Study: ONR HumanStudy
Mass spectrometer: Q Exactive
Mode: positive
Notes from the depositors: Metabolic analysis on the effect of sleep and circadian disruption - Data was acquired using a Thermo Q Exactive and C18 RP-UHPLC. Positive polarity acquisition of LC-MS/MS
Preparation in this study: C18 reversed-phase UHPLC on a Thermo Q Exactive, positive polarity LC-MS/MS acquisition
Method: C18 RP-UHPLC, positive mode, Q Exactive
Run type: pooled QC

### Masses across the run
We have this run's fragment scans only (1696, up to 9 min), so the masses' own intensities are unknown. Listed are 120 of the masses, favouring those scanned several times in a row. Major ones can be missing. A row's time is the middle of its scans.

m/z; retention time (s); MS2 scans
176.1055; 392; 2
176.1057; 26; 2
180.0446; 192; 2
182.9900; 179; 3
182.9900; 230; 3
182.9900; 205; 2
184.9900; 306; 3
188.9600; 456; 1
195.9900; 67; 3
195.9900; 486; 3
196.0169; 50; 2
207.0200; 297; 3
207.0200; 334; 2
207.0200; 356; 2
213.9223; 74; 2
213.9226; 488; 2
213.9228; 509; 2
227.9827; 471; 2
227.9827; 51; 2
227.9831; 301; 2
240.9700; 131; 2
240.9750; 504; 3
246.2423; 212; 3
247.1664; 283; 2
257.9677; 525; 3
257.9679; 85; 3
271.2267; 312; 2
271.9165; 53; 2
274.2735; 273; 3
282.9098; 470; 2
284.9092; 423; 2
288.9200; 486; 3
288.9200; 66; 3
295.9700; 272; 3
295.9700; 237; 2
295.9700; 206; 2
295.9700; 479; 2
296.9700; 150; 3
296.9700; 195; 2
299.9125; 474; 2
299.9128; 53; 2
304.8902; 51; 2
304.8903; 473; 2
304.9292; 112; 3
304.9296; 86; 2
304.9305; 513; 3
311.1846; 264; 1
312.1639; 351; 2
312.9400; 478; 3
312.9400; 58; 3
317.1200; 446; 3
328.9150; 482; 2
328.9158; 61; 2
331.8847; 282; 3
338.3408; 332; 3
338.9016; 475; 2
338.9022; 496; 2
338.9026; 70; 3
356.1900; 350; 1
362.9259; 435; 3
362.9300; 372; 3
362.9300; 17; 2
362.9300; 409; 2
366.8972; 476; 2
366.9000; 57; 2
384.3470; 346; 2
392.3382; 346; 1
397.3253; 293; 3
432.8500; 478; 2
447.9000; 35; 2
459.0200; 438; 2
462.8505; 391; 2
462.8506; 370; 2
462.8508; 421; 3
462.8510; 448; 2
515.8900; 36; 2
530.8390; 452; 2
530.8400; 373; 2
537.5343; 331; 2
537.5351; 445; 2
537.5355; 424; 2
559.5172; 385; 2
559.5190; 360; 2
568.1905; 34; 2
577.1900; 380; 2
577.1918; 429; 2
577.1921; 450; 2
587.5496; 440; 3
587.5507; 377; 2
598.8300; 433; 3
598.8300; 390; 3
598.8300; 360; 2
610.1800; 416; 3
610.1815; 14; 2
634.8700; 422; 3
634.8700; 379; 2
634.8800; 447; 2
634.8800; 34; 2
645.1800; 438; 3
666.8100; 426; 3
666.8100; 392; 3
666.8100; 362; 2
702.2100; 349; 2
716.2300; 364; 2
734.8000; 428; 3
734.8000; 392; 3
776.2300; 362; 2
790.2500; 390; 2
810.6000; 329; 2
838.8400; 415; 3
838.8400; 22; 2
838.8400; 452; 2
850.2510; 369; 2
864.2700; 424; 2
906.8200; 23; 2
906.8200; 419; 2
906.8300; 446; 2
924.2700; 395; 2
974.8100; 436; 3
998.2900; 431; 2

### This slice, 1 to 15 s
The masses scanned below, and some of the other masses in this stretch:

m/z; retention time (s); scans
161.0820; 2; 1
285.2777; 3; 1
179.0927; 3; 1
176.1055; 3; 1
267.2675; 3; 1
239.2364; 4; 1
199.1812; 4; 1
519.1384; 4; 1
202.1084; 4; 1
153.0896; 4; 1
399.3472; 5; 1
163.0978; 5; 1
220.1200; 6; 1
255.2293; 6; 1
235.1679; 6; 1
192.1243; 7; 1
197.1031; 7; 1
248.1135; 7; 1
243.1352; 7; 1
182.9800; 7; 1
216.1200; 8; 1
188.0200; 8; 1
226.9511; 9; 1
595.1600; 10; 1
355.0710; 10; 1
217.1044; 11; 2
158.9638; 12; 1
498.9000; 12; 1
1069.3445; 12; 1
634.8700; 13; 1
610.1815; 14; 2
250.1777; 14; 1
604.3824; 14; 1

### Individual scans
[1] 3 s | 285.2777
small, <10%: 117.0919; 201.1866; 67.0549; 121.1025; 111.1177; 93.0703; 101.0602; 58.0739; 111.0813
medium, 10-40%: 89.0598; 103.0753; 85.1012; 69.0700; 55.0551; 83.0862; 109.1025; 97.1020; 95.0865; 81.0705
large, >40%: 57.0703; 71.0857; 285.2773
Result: [M+H]+ of C18H36O2; a weak lead is stearic acid, CCCCCCCCCCCCCCCCCC(=O)O or something close to it. Estimated probability 0.51. Likely class: Fatty Acyls.

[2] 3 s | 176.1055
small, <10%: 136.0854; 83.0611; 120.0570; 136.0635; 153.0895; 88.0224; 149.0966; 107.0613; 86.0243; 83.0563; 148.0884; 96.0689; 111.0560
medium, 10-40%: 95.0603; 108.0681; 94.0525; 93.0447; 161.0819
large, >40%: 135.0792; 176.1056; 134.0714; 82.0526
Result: Tentative composition C11H14NO+. A better scan would help confirm this. Estimated probability 0.81.

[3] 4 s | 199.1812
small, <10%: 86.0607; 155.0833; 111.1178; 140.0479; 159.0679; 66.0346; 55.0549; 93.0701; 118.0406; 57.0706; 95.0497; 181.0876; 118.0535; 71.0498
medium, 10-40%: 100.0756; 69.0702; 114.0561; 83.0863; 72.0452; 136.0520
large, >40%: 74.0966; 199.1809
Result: Likely formula C11H22N2O ([M+H]+, ion C11H23N2O+). Estimated probability 0.81. Likely class: Organic carbonic acids and derivatives.
Structure candidates for C11H22N2O [M+H]+, most likely first:
3-cyclohexyl-1,1-diethylurea, CCN(CC)C(=O)NC1CCCCC1 0.19
other 0.81

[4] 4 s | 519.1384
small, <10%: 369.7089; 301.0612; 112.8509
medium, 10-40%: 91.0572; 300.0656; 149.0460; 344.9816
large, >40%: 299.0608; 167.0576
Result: Likely siloxane background ion. Estimated probability 0.95.

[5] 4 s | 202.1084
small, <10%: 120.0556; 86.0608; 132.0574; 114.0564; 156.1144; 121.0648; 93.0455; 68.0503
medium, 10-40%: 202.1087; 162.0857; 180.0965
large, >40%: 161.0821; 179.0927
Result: Composition C10H12N5+; not identified further.

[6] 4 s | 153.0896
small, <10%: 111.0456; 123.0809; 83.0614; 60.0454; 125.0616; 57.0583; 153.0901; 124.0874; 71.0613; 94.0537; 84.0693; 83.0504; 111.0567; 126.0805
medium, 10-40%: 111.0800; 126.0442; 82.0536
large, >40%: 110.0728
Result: Losses from the precursor: C2H2O to 111.0800. Likely formula C9H12O2 ([M+H]+, ion C9H13O2+). Estimated probability 0.71.
Structure candidates for C9H12O2 [M+H]+, most likely first:
3,5-Dimethoxytoluene, COc1cc(C)cc(OC)c1 0.18
Trimethylhydroquinone, Cc1cc(O)c(C)c(C)c1O 0.07
4-methyl-2-propylcyclopent-4-ene-1,3-dione, CCCC1C(=O)C=C(C)C1=O 0.07
1-(5-methoxycyclohexa-1,4-dien-1-yl)ethanone, COC1=CCC=C(C(C)=O)C1 0.05
other 0.63

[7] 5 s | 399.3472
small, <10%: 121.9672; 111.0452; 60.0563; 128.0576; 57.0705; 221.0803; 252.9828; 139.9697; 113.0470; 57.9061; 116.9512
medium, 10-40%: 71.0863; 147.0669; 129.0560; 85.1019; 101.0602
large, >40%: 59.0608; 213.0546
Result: Likely formula C24H46O4 ([M+H]+, ion C24H47O4+).

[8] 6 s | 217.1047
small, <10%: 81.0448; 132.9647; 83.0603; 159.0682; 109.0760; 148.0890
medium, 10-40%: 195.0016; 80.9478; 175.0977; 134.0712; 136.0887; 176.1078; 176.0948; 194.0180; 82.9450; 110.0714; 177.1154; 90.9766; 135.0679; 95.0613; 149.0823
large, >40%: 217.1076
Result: No formula scored well. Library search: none.

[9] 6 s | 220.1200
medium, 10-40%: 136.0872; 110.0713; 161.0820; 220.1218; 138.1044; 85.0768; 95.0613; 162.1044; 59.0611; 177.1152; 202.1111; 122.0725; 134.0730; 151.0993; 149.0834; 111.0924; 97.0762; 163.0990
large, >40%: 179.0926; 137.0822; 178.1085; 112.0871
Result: Losses from the precursor: H2O to 202.1111, C2H2O to 178.1085, HNCO to 177.1152. Tentative composition C10H14N5O+. Estimated probability 0.69.

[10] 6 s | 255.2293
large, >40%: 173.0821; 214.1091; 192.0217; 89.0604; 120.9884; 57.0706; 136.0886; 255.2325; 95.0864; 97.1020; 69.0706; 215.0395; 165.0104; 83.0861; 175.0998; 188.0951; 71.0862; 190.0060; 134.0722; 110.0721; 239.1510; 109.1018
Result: No formula scored well. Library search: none.

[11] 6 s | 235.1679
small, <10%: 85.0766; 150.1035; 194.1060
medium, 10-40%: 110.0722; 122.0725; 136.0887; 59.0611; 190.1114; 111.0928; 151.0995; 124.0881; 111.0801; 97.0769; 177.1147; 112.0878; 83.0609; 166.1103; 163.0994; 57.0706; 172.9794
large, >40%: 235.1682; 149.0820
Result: Losses from the precursor: C2H7N to 190.1114. No formula scored well. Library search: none.

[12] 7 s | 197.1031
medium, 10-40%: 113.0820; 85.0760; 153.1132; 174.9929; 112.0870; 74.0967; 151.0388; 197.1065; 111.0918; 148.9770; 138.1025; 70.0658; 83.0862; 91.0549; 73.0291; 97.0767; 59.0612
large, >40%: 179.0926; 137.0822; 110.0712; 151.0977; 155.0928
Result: Losses from the precursor: H2O to 179.0926, C2H2O to 155.0928, CH2O2 to 151.0977, C2H4O2 to 137.0822. Likely formula C8H12N4O2 ([M+H]+, ion C8H13N4O2+). Estimated probability 0.85.

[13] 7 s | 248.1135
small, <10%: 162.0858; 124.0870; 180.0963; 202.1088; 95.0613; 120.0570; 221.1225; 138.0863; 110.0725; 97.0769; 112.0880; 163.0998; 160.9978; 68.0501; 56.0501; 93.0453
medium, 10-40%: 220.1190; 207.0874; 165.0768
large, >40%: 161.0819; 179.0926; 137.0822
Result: Losses from the precursor: CO to 220.1190. Tentative composition C11H14N5O2+. Estimated probability 0.61.

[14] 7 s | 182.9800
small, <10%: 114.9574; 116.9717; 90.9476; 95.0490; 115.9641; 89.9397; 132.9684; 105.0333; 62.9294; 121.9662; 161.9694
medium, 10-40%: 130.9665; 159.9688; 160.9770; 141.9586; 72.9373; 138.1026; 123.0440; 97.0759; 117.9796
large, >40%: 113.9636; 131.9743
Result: Likely inorganic or metal-containing ion. Estimated probability 0.80.

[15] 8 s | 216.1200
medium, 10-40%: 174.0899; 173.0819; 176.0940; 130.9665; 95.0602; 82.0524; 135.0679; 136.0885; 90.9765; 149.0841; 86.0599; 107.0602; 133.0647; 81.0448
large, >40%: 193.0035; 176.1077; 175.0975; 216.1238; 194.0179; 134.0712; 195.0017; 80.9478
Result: No formula scored well. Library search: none.

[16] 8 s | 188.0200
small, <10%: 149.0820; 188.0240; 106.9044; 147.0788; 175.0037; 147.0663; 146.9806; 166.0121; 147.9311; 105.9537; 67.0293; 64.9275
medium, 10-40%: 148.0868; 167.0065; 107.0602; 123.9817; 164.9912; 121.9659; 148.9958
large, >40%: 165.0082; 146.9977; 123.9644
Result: Likely calcium adduct ion: CaC3H11NO4Na+. Estimated probability 0.76.

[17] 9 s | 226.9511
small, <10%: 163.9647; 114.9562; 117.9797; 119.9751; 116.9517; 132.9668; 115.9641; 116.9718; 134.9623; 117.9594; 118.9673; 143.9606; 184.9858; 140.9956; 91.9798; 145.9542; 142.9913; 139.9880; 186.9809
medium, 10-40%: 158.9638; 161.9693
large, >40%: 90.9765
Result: Likely salt cluster ion. Estimated probability 0.80.

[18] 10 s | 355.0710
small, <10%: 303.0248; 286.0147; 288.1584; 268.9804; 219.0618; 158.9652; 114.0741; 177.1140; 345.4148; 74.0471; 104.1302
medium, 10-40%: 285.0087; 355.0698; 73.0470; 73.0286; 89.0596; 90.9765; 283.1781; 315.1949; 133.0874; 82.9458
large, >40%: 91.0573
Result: No formula scored well. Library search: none.

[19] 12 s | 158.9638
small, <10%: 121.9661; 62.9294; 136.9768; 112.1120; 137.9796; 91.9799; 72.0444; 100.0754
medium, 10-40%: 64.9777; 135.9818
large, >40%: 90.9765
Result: Likely salt cluster ion. Estimated probability 0.80.

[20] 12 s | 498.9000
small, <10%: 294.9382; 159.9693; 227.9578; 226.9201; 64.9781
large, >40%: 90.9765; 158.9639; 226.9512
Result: Likely salt cluster ion. Estimated probability 0.96.

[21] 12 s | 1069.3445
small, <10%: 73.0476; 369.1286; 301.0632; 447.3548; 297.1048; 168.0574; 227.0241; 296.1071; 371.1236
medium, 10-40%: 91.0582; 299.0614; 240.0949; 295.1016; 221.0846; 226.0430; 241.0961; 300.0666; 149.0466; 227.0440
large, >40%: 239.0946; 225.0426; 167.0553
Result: Likely siloxane background ion. Estimated probability 0.95.

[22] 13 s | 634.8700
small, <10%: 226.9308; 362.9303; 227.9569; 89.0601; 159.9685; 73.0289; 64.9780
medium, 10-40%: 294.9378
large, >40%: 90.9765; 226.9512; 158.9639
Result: Likely inorganic or metal-containing ion. Estimated probability 0.80.

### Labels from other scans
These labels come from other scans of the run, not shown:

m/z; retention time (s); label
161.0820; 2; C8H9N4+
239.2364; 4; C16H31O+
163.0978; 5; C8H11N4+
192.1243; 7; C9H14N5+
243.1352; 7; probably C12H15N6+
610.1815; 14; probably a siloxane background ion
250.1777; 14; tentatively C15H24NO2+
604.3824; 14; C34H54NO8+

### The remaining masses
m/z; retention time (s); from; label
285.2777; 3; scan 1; tentatively stearic acid or an isomer, C18H36O2 [M+H]+
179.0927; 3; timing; probably [M+H-H2O]+ of the molecule that gives 197.1031 (C8H12N4O2)
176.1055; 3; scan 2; tentatively C11H14NO+
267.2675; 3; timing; probably [M+H-H2O]+ of the molecule that gives 285.2777 (tentatively stearic acid or an isomer)
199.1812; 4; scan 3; probably C11H22N2O [M+H]+
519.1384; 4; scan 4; probably a siloxane background ion
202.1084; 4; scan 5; probably C10H12N5+
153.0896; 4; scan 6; probably C9H12O2 [M+H]+
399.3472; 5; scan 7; probably C24H46O4 [M+H]+
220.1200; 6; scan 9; tentatively C10H14N5O+
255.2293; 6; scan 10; unassigned
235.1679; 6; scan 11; unassigned
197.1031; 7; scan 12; probably C8H12N4O2 [M+H]+
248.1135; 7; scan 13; tentatively C11H14N5O2+
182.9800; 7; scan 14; probably an inorganic or metal-containing ion
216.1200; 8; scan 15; unassigned
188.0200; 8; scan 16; probably a calcium adduct ion
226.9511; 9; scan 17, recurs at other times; probably a salt cluster ion (perhaps background, or a peak's tail)
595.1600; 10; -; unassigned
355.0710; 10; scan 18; unassigned
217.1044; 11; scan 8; unassigned
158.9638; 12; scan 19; probably a salt cluster ion
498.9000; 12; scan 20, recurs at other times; probably a salt cluster ion (perhaps background, or a peak's tail)
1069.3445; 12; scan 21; probably a siloxane background ion
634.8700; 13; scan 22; probably an inorganic or metal-containing ion

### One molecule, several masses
- At 3 s, 2 masses probably come from one molecule, tentatively stearic acid or an isomer (C18H36O2): 285.2777 [M+H]+ and 267.2675 [M+H-H2O]+.
- At 7 s, 2 masses probably come from one molecule, C8H12N4O2: 197.1031 [M+H]+ and 179.0927 [M+H-H2O]+.